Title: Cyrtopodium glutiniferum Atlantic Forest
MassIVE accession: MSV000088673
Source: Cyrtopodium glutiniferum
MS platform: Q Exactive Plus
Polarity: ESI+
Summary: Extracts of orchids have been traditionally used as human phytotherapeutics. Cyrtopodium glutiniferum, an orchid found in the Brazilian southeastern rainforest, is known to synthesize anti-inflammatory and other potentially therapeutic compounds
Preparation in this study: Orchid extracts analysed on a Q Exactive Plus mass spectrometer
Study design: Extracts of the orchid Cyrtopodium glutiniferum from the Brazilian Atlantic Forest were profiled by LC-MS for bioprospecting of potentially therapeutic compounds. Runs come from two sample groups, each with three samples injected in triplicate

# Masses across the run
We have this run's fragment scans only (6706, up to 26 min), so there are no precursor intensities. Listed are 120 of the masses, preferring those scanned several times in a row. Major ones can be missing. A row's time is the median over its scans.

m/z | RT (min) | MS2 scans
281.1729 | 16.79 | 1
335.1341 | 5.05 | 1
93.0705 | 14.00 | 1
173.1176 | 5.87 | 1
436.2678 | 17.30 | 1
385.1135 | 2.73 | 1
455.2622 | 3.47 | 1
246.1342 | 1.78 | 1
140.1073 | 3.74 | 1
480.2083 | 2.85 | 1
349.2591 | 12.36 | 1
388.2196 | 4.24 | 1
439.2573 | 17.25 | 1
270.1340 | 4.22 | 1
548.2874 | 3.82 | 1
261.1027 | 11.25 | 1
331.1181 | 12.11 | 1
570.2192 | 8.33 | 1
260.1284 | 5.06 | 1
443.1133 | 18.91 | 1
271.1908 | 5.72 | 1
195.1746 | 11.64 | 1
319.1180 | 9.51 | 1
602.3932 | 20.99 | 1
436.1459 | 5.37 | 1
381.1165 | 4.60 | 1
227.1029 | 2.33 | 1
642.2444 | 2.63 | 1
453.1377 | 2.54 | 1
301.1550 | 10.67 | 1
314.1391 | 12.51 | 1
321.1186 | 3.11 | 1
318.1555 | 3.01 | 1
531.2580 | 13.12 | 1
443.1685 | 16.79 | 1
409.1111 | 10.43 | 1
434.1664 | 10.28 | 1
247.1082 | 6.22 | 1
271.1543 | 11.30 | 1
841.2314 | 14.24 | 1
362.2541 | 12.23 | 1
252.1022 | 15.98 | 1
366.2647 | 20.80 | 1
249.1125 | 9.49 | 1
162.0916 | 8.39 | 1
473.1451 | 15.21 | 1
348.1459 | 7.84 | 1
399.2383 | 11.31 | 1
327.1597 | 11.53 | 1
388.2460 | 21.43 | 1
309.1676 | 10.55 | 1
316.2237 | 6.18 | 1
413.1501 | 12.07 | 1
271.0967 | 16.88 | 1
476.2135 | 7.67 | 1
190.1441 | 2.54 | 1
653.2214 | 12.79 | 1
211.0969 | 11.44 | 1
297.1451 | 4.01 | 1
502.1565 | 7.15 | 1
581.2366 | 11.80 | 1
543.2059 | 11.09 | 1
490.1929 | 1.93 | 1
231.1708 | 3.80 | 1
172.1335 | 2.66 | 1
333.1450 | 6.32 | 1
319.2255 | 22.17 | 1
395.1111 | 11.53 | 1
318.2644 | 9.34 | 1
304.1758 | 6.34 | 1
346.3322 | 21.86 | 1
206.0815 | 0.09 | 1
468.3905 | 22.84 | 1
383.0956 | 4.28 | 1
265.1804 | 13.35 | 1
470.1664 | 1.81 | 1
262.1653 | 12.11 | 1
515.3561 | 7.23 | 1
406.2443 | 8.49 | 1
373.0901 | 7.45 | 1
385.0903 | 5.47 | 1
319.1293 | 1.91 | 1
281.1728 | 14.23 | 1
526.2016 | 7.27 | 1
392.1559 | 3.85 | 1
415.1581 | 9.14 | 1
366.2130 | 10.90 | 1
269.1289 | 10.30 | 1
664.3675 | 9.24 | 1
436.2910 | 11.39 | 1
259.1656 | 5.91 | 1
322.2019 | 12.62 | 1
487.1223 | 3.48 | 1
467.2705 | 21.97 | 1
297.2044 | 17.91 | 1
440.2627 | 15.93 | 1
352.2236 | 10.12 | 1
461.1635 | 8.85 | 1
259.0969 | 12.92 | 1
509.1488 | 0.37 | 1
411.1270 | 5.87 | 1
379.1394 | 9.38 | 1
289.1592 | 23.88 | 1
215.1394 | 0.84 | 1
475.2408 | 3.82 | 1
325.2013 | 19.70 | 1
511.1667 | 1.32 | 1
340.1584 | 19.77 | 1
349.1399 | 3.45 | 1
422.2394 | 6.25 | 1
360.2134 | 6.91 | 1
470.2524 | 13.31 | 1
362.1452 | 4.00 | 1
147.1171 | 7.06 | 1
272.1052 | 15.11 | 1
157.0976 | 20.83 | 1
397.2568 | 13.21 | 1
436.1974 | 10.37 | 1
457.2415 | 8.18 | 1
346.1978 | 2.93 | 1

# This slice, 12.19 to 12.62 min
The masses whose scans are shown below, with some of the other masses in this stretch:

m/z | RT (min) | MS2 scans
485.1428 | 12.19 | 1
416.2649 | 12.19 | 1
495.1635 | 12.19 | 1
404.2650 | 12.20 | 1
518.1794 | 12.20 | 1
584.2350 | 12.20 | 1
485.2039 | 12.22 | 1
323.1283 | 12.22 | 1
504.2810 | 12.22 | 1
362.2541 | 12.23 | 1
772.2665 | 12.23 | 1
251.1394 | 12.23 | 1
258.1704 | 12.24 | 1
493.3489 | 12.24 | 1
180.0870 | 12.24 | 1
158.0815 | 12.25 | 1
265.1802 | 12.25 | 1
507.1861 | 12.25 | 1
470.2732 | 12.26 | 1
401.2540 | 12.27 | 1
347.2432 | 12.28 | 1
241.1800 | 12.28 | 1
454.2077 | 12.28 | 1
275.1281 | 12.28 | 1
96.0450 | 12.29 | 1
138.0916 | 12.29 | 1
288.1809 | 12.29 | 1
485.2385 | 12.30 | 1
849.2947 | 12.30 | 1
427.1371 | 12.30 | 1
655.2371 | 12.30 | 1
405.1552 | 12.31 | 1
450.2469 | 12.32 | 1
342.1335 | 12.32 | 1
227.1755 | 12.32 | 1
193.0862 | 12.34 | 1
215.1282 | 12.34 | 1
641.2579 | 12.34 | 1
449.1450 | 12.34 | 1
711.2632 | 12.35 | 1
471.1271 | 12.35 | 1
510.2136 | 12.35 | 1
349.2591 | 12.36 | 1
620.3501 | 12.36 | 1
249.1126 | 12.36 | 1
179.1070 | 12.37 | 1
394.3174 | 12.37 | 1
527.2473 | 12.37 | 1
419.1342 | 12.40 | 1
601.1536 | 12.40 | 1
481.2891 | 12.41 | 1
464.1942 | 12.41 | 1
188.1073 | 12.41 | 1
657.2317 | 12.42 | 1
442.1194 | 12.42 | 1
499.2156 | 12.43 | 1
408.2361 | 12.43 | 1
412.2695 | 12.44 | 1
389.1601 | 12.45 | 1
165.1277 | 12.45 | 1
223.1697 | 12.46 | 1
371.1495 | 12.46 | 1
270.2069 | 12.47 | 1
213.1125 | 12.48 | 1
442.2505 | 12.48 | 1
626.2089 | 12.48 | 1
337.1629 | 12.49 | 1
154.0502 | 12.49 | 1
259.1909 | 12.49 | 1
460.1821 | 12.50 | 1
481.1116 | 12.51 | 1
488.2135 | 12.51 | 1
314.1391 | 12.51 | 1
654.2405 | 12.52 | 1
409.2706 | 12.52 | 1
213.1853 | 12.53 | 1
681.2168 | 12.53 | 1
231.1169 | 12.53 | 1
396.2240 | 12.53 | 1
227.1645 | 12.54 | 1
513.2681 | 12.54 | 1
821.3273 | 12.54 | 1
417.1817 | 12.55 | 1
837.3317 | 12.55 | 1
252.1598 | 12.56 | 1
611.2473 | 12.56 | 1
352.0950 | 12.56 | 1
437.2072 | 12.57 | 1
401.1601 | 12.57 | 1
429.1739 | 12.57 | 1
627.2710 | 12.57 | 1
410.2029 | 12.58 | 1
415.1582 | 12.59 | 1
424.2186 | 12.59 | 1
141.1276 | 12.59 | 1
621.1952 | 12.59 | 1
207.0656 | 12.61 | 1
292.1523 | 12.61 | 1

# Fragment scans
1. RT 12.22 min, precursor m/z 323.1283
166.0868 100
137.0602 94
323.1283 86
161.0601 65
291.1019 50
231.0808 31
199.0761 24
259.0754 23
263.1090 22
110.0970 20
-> Best ion formula, uncertain: C20H19O4+.

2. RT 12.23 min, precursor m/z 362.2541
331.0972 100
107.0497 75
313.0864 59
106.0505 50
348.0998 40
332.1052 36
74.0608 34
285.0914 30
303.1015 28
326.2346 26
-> Best ion formula, uncertain: C18H36NO6+. This scan alone may not settle the call. Much of the strong signal is not assigned to this ion.

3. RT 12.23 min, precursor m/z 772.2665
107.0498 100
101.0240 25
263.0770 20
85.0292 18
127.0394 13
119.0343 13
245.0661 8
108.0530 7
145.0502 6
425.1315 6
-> Ion C34H46NO19+, likely [M+NH4]+ of C34H42O19; structure open. Estimated probability 0.87.
Peak formulas, by exact mass: 425.1315 = C16H25O13+ | 263.0770 = C10H15O8+ | 245.0661 = C10H13O7+ | 145.0502 = C6H9O4+ | 127.0394 = C6H7O3+ | 119.0343 = C4H7O4+ | 107.0498 = C7H7O+ | 101.0240 = C4H5O3+ | 85.0292 = C4H5O2+

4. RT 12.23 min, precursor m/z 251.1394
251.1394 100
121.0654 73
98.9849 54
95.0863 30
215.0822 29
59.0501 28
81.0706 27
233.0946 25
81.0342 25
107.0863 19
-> Best ion formula, uncertain: C13H19N2O3+. Estimated probability 0.69.
Candidates for C13H18N2O3 [M+H]+, with the chance of each: Heptabarb, CCC1(C2=CCCCCC2)C(=O)NC(=O)NC1=O: 0.30 | none of these: 0.70
Peak formulas, by exact mass: 251.1394 = precursor | 121.0654 = C8H9O+ (loss of C5H10N2O2) | 107.0863 = C8H11+ (loss of C5H8N2O3) | 95.0863 = C7H11+ (loss of C6H8N2O3) | 81.0706 = C6H9+ (loss of C7H10N2O3) | 81.0342 = C5H5O+ (loss of C8H14N2O2) | 59.0501 = C3H7O+ (loss of C10H12N2O2)

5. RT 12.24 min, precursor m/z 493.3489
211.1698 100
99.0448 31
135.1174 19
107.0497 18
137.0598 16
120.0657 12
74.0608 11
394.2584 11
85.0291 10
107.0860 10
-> Formula candidates: C24H49N2O8+ 0.29. By mass alone: 135.1174 C10H15+, 120.0657 C4H10NO3+, 107.0860 C8H11+, 107.0497 C7H7O+, 99.0448 C5H7O2+, 85.0291 C4H5O2+, 74.0608 C3H8NO+.

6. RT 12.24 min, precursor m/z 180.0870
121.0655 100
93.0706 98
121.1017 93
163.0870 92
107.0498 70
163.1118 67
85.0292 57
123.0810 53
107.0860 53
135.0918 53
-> The ion is C6H14NO5+. This ion alone may not settle the call. Much of the strong signal is not assigned to this ion.

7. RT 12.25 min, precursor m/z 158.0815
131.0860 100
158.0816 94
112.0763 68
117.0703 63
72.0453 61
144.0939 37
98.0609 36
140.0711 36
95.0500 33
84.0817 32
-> Ion C7H12NO3+, likely [M+H]+ of C7H11NO3; structure open. Estimated probability 0.75.
Peak formulas, by exact mass: 158.0816 = precursor | 140.0711 = C7H10NO2+ (loss of H2O) | 112.0763 = C6H10NO+ (loss of CH2O2) | 98.0609 = C5H8NO+ (loss of C2H4O2) | 95.0500 = C6H7O+ (loss of CH5NO2) | 84.0817 = C5H10N+ (loss of C2H2O3) | 72.0453 = C3H6NO+ (loss of C4H6O2)

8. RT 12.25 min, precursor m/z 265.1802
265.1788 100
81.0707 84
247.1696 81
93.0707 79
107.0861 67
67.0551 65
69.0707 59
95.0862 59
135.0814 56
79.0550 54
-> Precursor loses H2O to 247.1696. By mass alone: 135.0814 C9H11O+, 107.0861 C8H11+, 95.0862 C7H11+, 93.0707 C7H9+, 81.0707 C6H9+, 79.0550 C6H7+, 69.0707 C5H9+, 67.0551 C5H7+.

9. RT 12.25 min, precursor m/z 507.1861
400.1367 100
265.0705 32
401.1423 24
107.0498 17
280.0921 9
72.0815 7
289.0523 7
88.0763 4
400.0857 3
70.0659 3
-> By mass alone: 107.0498 C7H7O+, 72.0815 C4H10N+.

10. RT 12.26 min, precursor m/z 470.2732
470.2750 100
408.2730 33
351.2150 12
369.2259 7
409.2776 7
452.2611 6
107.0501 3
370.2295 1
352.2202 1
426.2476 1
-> Ion C22H41NNaO8+, likely [M+Na]+ of C22H41NO8; structure open. Estimated probability 0.79.
Candidates for C22H41NO8 [M+Na]+, with the chance of each: CC(O)C(NC(=O)CCCCCCCCCCCOC1OC(C)C(O)CC1O)C(=O)O (in silico): 0.06 | CC(CCCCCCCCCC(=O)NC(C(=O)O)C(C)O)OC1OC(C)C(O)CC1O (in silico): 0.05 | none of these: 0.89
Peak formulas, by exact mass: 470.2750 = precursor | 426.2476 = C20H37NNaO7+ (loss of C2H4O) | 408.2730 = C21H39NNaO5+ (loss of CH2O3) | 369.2259 = C18H34NaO6+ (loss of C4H7NO2) | 351.2150 = C18H32NaO5+ (loss of C4H9NO3) | 107.0501 = C7H7O+

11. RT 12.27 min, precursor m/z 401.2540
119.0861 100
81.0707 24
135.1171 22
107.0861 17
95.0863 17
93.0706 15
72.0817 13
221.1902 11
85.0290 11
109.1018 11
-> Ion C21H37O7+, likely [M+H]+ of C21H36O7; structure open. Estimated probability 0.74.
Peak formulas, by exact mass: 221.1902 = C15H25O+ (loss of C6H12O6) | 135.1171 = C10H15+ | 119.0861 = C9H11+ | 109.1018 = C8H13+ | 107.0861 = C8H11+ | 95.0863 = C7H11+ | 93.0706 = C7H9+ | 85.0290 = C4H5O2+ | 81.0707 = C6H9+

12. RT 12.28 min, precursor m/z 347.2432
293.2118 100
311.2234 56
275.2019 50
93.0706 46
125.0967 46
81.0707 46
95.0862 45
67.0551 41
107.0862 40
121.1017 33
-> Best ion formula, uncertain: C18H35O6+. Estimated probability 0.89.
Candidates for C18H34O6 [M+H]+, with the chance of each: Phloionic acid, O=C(O)CCCCCCCC(O)C(O)CCCCCCCC(=O)O: 0.20 | none of these: 0.80
Peak formulas, by exact mass: 311.2234 = C18H31O4+ (loss of 2 H2O) | 293.2118 = C18H29O3+ (loss of 3 H2O) | 275.2019 = C18H27O2+ | 125.0967 = C8H13O+ | 121.1017 = C9H13+ | 107.0862 = C8H11+ | 95.0862 = C7H11+ | 93.0706 = C7H9+ | 81.0707 = C6H9+ | 67.0551 = C5H7+

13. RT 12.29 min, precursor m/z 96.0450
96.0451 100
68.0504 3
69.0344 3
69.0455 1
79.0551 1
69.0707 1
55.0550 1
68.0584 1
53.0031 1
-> Best ion formula, uncertain: C5H6NO+. Estimated probability 0.57.
Peak formulas, by exact mass: 96.0451 = precursor | 69.0344 = C4H5O+ (loss of HCN) | 68.0504 = C4H6N+ (loss of CO) | 53.0031 = C3HO+ (loss of C2H5N)

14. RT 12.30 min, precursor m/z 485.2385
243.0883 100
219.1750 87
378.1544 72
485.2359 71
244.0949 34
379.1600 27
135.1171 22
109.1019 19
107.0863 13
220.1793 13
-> By mass alone: 135.1171 C10H15+, 109.1019 C8H13+, 107.0863 C8H11+.

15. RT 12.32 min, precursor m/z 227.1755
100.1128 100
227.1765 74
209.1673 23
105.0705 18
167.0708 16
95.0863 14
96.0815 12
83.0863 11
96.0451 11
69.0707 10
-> Best ion formula, uncertain: C12H23N2O2+. Estimated probability 0.60.
Candidates for C12H22N2O2 [M+H]+, with the chance of each: 1,8-diazacyclotetradeca-7,14-diene-7,14-diol, OC1=NCCCCCC(O)=NCCCCC1: 0.13 | none of these: 0.87
Peak formulas, by exact mass: 227.1765 = precursor | 105.0705 = C8H9+ | 100.1128 = C6H14N+ (loss of C6H9NO2) | 96.0815 = C6H10N+ (loss of C6H13NO2) | 96.0451 = C5H6NO+ (loss of C7H17NO) | 95.0863 = C7H11+ (loss of C5H12N2O2) | 83.0863 = C6H11+ (loss of C6H12N2O2) | 69.0707 = C5H9+ (loss of C7H14N2O2)

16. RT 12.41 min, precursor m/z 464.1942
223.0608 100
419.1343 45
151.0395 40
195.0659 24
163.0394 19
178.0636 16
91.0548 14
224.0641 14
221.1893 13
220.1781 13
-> By mass alone: 151.0395 C8H7O3+, 91.0548 C7H7+.

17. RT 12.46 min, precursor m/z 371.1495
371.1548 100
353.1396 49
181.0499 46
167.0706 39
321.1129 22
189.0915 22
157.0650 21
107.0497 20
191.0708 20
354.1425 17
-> Precursor loses H2O to 353.1396. By mass alone: 107.0497 C7H7O+.

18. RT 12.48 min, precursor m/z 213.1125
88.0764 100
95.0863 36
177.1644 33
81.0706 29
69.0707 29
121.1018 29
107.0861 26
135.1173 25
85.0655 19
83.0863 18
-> The ion is C11H17O4+. Estimated probability 0.98.
Peak formulas, by exact mass: 135.1173 = C10H15+ (loss of CH2O4) | 121.1018 = C9H13+ (loss of C2H4O4) | 107.0861 = C8H11+ (loss of C3H6O4) | 95.0863 = C7H11+ (loss of C4H6O4) | 85.0655 = C5H9O+ (loss of C6H8O3) | 83.0863 = C6H11+ (loss of C5H6O4) | 81.0706 = C6H9+ (loss of C5H8O4) | 69.0707 = C5H9+ (loss of C6H8O4)

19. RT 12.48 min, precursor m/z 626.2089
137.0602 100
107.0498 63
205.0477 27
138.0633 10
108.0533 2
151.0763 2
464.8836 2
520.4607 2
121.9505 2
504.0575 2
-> Best ion formula, uncertain: C28H36NO15+. Estimated probability 0.86.
Peak formulas, by exact mass: 137.0602 = C8H9O2+ | 107.0498 = C7H7O+

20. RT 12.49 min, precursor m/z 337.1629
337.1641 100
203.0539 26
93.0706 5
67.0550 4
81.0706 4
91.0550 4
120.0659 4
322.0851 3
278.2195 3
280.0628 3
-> Ion C16H26NaO6+, likely [M+Na]+ of C16H26O6; structure open. Estimated probability 0.80.
Candidates for C16H26O6 [M+Na]+, with the chance of each: Carveol glucoside, C=C(C)C1CC=C(C)C(OC2OC(CO)C(O)C(O)C2O)C1: 0.07 | CC1(C)C2CC=C(COC3OC(CO)C(O)C(O)C3O)C1C2: 0.05 | CC(C)=C1CC=C(COC2OC(CO)C(O)C(O)C2O)CC1: 0.03 | none of these: 0.85
Peak formulas, by exact mass: 337.1641 = precursor | 203.0539 = C6H12NaO6+ (loss of C10H14) | 93.0706 = C7H9+ | 91.0550 = C7H7+ | 81.0706 = C6H9+ | 67.0550 = C5H7+

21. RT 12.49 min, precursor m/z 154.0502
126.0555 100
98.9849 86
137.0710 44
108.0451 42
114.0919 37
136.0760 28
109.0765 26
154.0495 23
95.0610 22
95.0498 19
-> Ion C7H8NO3+, likely [M+H]+ of C7H7NO3; structure open. Much of the strong signal is not assigned to this ion.

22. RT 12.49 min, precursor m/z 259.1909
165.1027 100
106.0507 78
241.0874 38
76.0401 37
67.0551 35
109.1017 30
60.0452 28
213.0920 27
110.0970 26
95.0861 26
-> Best ion formula, uncertain: C14H27O4+. Much of the strong signal is not assigned to this ion.

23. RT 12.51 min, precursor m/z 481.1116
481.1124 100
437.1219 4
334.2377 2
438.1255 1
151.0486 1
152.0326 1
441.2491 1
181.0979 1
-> The ion is C20H26KO11+. This ion alone may not settle the call.

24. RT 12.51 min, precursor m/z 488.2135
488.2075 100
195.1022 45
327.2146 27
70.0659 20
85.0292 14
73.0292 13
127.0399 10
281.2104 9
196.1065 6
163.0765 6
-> By mass alone: 127.0399 C6H7O3+, 85.0292 C4H5O2+, 73.0292 C3H5O2+, 70.0659 C4H8N+. Possible markers: 70.0659 (proline immonium).

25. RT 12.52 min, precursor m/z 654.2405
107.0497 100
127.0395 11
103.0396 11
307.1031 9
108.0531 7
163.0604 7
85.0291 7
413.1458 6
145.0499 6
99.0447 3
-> Ion C30H40NO15+, likely [M+NH4]+ of C30H36O15; structure open. Estimated probability 0.96.
Peak formulas, by exact mass: 413.1458 = C19H25O10+ | 307.1031 = C12H19O9+ | 163.0604 = C6H11O5+ | 145.0499 = C6H9O4+ | 127.0395 = C6H7O3+ | 107.0497 = C7H7O+ | 103.0396 = C4H7O3+ | 85.0291 = C4H5O2+

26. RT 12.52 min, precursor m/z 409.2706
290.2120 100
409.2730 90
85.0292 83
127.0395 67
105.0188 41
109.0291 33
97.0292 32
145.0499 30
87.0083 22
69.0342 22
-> Ion C22H37N2O5+, likely [M+H]+ of C22H36N2O5; structure open. Estimated probability 0.91.
Peak formulas, by exact mass: 409.2730 = precursor | 145.0499 = C6H9O4+ | 127.0395 = C6H7O3+ | 109.0291 = C6H5O2+ | 105.0188 = C3H5O4+ | 97.0292 = C5H5O2+ | 87.0083 = C3H3O3+ | 85.0292 = C4H5O2+ | 69.0342 = C4H5O+

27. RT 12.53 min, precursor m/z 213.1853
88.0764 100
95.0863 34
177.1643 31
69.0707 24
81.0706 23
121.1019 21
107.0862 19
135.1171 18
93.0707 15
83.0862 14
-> Ion C13H25O2+, likely [M+H]+ of C13H24O2; structure open. Estimated probability 0.88.
Peak formulas, by exact mass: 177.1643 = C13H21+ (loss of 2 H2O) | 135.1171 = C10H15+ | 107.0862 = C8H11+ | 95.0863 = C7H11+ (loss of C6H14O2) | 93.0707 = C7H9+ | 83.0862 = C6H11+ (loss of C7H14O2) | 81.0706 = C6H9+ (loss of C7H16O2) | 69.0707 = C5H9+ (loss of C8H16O2)

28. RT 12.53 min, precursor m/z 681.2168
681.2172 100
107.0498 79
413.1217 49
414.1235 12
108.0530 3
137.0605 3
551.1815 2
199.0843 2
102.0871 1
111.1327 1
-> Ion C33H38NaO14+, likely [M+Na]+ of C33H38O14; structure open. Estimated probability 0.97.
Peak formulas, by exact mass: 681.2172 = precursor | 413.1217 = C20H22NaO8+ | 107.0498 = C7H7O+

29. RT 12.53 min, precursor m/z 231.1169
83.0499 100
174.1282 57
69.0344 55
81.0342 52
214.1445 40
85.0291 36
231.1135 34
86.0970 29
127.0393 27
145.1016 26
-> Ion C10H19N2O2S+, likely [M+H]+ of C10H18N2O2S; structure open. Estimated probability 0.83. Class: Carboxylic acids and derivatives. This scan alone may not settle the call.
Peak formulas, by exact mass: 86.0970 = C5H12N+ (loss of C5H7NO2S) | 85.0291 = C4H5O2+ (loss of C6H14N2S) | 83.0499 = C5H7O+ (loss of C5H12N2OS) | 81.0342 = C5H5O+ (loss of C5H14N2OS) | 69.0344 = C4H5O+ (loss of C6H14N2OS)

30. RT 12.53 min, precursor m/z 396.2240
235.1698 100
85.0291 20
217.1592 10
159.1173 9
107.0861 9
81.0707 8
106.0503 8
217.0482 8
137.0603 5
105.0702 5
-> By mass alone: 159.1173 C12H15+, 107.0861 C8H11+, 106.0503 C3H8NO3+, 85.0291 C4H5O2+, 81.0707 C6H9+.

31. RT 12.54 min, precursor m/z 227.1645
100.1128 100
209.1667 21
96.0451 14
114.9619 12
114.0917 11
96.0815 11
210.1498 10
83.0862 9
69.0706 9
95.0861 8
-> Best ion formula, uncertain: C13H23O3+. The call may need more than this one scan. Much of the strong signal is not assigned to this ion.

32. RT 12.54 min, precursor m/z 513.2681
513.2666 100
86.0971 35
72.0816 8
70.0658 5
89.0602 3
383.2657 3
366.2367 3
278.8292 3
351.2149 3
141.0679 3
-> By mass alone: 89.0602 C4H9O2+, 86.0971 C5H12N+, 72.0816 C4H10N+, 70.0658 C4H8N+. Possible markers: 86.0971 (leucine or isoleucine immonium).

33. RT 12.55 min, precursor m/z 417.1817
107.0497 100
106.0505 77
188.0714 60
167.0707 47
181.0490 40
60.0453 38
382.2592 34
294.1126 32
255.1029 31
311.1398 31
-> Ion C25H25N2O4+, likely [M+H]+ of C25H24N2O4; structure open. This scan alone may not settle the call. Estimated probability 0.92.
Peak formulas, by exact mass: 311.1398 = C18H19N2O3+ (loss of C7H6O) | 255.1029 = C16H15O3+ (loss of C9H10N2O) | 188.0714 = C11H10NO2+ | 167.0707 = C9H11O3+ | 107.0497 = C7H7O+ | 106.0505 = C3H8NO3+ | 60.0453 = C2H6NO+

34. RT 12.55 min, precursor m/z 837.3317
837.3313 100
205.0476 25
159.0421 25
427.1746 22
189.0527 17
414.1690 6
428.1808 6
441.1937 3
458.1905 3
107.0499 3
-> By mass alone: 107.0499 C7H7O+.

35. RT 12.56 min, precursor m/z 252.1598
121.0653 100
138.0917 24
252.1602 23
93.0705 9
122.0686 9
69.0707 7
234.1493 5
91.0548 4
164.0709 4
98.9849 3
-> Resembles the [M+H]+ spectrum of 3-hydroxypentanoyl tyramine (CCC(O)CC(=O)NCCc1ccc(O)cc1, m/z 238.1438); the precursor differs by +CH2. Ion C14H22NO3+, neutral C14H21NO3. Reads as one more CH2 (methylated form or homolog). The scaffold is a hypothesis.
Peak formulas, by exact mass: 252.1602 = precursor | 234.1493 = C14H20NO2+ (loss of H2O) | 164.0709 = C9H10NO2+ (loss of C5H12O) | 138.0917 = C8H12NO+ (loss of C6H10O2) | 121.0653 = C8H9O+ (loss of C6H13NO2) | 93.0705 = C7H9+ (loss of C7H13NO3) | 91.0548 = C7H7+ (loss of C7H15NO3) | 69.0707 = C5H9+ (loss of C9H13NO3)

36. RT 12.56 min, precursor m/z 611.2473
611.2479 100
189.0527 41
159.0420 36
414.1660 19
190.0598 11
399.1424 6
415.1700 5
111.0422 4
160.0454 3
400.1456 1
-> Tentatively COc1cc(CC(CO)C(CO)Cc2cc(OC)c(O)c(OC)c2)ccc1OC(CO)C(O)c1ccc(O)c(CO)c1 or a related isomer (C31H40O11, [M+Na]+). Estimated probability 0.50.
Peak formulas, by exact mass: 611.2479 = precursor | 414.1660 = C21H27NaO7+• | 399.1424 = C20H24NaO7+ | 189.0527 = C9H10NaO3+ | 159.0420 = C8H8NaO2+ | 111.0422 = C4H8NaO2+

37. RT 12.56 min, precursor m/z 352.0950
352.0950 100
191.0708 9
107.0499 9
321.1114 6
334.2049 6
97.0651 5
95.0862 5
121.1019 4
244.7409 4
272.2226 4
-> feruloyltyramine, COc1cc(C=CC(=O)NCCc2ccc(O)cc2)ccc1O; C18H19NO4, [M+K]+. No standard was run. This ion alone may not settle the call. Estimated probability 0.91.
Peak formulas, by exact mass: 352.0950 = precursor | 191.0708 = C11H11O3+ (loss of C7H8KNO) | 121.1019 = C9H13+ | 107.0499 = C7H7O+ hydroxybenzyl | 97.0651 = C6H9O+ | 95.0862 = C7H11+

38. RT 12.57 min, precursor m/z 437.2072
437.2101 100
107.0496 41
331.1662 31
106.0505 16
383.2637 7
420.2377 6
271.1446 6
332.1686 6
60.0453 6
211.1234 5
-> By mass alone: 107.0496 C7H7O+, 106.0505 C3H8NO3+.

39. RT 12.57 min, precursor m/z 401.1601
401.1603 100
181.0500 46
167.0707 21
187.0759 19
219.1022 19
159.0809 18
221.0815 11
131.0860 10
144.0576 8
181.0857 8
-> Ion C22H25O7+, likely [M+H]+ of C22H24O7; structure open. Estimated probability 0.81.
Peak formulas, by exact mass: 401.1603 = precursor | 221.0815 = C12H13O4+ (loss of C10H12O3) | 219.1022 = C13H15O3+ (loss of C9H10O4) | 187.0759 = C12H11O2+ | 181.0500 = C9H9O4+ | 167.0707 = C9H11O3+ | 159.0809 = C11H11O+ | 144.0576 = C10H8O+• | 131.0860 = C10H11+

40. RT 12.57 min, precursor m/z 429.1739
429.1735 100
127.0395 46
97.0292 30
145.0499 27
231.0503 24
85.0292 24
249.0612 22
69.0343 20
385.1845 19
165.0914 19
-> Precursor loses CO2 to 385.1845. By mass alone: 127.0395 C6H7O3+, 97.0292 C5H5O2+, 85.0292 C4H5O2+, 69.0343 C4H5O+.

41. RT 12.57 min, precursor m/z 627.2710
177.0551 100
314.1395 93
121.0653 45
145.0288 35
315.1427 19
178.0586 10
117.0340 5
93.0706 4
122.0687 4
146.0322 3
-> Elutes with scan 37, and the two masses fit one molecule, C18H19NO4, as [M+K]+ there and [2M+H]+ here. So this ion is probably C36H39N2O8+.
Peak formulas, by exact mass: 314.1395 = C18H20NO4+ | 177.0551 = C10H9O3+ | 145.0288 = C9H5O2+ | 121.0653 = C8H9O+ | 117.0340 = C8H5O+ | 93.0706 = C7H9+

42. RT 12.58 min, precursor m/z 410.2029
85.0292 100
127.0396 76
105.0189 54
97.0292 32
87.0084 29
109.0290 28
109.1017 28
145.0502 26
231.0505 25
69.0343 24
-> Ion C17H32NO10+, likely [M+NH4]+ of C17H28O10; structure open. Estimated probability 0.87.
Candidates for C17H28O10 [M+NH4]+, with the chance of each: CCCCCCCC(=O)OC1OC(COC(=O)CC(=O)O)C(O)C(O)C1O (in silico): 0.19 | none of these: 0.81
Peak formulas, by exact mass: 145.0502 = C6H9O4+ | 127.0396 = C6H7O3+ | 109.1017 = C8H13+ | 109.0290 = C6H5O2+ | 105.0189 = C3H5O4+ | 97.0292 = C5H5O2+ | 87.0084 = C3H3O3+ | 85.0292 = C4H5O2+ | 69.0343 = C4H5O+

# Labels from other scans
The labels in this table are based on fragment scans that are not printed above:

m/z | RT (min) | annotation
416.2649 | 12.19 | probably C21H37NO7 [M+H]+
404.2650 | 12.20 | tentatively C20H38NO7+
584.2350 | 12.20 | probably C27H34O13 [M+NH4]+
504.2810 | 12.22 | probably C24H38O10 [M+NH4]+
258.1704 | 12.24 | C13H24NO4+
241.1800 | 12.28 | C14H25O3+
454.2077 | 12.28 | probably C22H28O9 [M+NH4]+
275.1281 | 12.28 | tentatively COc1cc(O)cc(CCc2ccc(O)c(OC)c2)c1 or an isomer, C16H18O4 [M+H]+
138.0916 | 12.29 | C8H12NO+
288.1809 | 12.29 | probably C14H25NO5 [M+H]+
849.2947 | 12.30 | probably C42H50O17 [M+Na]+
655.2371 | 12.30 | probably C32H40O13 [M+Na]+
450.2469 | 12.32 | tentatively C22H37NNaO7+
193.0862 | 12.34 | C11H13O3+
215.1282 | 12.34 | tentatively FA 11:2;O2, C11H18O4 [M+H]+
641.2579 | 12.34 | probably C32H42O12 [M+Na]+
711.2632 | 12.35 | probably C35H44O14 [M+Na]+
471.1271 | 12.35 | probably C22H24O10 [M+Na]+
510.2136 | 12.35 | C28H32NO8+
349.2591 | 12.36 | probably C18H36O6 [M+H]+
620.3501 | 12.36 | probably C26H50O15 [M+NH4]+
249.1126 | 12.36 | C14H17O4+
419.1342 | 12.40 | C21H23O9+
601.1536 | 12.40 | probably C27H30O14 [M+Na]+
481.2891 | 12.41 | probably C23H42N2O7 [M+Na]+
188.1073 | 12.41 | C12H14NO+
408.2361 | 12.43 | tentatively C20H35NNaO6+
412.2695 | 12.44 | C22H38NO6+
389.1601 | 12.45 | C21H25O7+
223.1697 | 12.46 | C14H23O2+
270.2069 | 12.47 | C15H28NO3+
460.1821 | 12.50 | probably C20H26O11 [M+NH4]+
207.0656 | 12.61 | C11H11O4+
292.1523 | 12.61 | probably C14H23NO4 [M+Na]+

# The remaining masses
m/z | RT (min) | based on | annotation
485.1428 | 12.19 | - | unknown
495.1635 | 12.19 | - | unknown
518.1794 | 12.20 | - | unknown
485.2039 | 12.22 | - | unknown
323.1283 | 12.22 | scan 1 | tentatively C20H19O4+
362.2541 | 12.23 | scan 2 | tentatively C18H36NO6+ (the spectrum may be mixed)
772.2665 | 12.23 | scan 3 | probably C34H42O19 [M+NH4]+
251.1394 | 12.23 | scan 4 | tentatively C13H19N2O3+
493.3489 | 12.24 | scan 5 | unknown
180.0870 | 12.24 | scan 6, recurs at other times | probably C6H14NO5+ (the spectrum may be mixed) (perhaps background, or a peak's tail)
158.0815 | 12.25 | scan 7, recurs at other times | probably C7H11NO3 [M+H]+ (perhaps background, or a peak's tail)
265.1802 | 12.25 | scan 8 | unknown
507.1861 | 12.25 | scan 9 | unknown
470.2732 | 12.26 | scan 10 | probably C22H41NO8 [M+Na]+
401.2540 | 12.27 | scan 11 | probably C21H36O7 [M+H]+
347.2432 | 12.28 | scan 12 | tentatively C18H35O6+
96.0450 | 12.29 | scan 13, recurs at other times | tentatively C5H6NO+ (perhaps background, or a peak's tail)
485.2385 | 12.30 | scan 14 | unknown
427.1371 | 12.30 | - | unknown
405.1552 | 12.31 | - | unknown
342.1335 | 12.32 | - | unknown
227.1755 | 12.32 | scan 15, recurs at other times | tentatively C12H23N2O2+ (perhaps background, or a peak's tail)
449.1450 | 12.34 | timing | probably [M+H]+ of the molecule that gives 471.1271 (C22H24O10)
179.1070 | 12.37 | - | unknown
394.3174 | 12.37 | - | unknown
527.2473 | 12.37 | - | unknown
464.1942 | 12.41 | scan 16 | unknown
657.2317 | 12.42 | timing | probably [M+K]+ of the molecule that gives 641.2579 (C32H42O12)
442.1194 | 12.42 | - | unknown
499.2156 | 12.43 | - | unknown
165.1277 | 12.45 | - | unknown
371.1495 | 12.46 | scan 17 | unknown
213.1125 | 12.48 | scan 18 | C11H17O4+
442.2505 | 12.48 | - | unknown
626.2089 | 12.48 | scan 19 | tentatively C28H36NO15+
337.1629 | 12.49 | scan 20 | probably C16H26O6 [M+Na]+
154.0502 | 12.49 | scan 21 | probably C7H7NO3 [M+H]+ (the spectrum may be mixed)
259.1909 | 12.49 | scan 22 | tentatively C14H27O4+ (the spectrum may be mixed)
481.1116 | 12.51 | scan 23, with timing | probably [M+K]+ of the molecule that gives 460.1821 (C20H26O11)
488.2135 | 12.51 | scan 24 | unknown
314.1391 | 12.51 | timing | probably [M+H]+ of the molecule that gives 352.0950 (likely feruloyltyramine)
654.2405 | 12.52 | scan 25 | probably C30H36O15 [M+NH4]+
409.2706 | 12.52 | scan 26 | probably C22H36N2O5 [M+H]+
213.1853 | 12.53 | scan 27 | probably C13H24O2 [M+H]+
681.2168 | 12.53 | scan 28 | probably C33H38O14 [M+Na]+
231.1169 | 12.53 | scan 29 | probably C10H18N2O2S [M+H]+
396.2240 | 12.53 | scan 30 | unknown
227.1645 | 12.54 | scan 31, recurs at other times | tentatively C13H23O3+ (the spectrum may be mixed) (perhaps background, or a peak's tail)
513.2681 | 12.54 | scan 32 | unknown
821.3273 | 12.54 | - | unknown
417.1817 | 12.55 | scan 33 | probably C25H24N2O4 [M+H]+
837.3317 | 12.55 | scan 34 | unknown
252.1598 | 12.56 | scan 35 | probably C14H21NO3 [M+H]+
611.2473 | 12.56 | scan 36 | tentatively COc1cc(CC(CO)C(CO)Cc2cc(OC)c(O)c(OC)c2)ccc1OC(CO)C(O)c1ccc(O)c(CO)c1 or an isomer, C31H40O11 [M+Na]+
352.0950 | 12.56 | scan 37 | likely feruloyltyramine, C18H19NO4 [M+K]+
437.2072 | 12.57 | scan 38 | unknown
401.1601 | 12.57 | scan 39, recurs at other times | probably C22H24O7 [M+H]+ (perhaps background, or a peak's tail)
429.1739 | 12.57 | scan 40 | unknown
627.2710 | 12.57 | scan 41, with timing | probably [2M+H]+ of the molecule that gives 352.0950 (likely feruloyltyramine)
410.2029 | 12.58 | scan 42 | probably C17H28O10 [M+NH4]+
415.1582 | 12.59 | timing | probably [M+Na]+ of the molecule that gives 410.2029 (C17H28O10)
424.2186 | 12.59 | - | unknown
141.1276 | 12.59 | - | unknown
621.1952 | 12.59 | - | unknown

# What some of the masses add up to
- At 12.34 min, 2 masses probably come from one molecule, C32H42O12: 641.2579 [M+Na]+ and 657.2317 [M+K]+.
- At 12.35 min, 2 masses probably come from one molecule, C22H24O10: 471.1271 [M+Na]+ and 449.1450 [M+H]+.
- At 12.50 min, 2 masses probably come from one molecule, C20H26O11: 460.1821 [M+NH4]+ and 481.1116 [M+K]+.
- At 12.56 min, 3 masses probably come from one molecule, likely feruloyltyramine (C18H19NO4): 352.0950 [M+K]+, 314.1391 [M+H]+ and 627.2710 [2M+H]+.
- At 12.58 min, 2 masses probably come from one molecule, C17H28O10: 410.2029 [M+NH4]+ and 415.1582 [M+Na]+.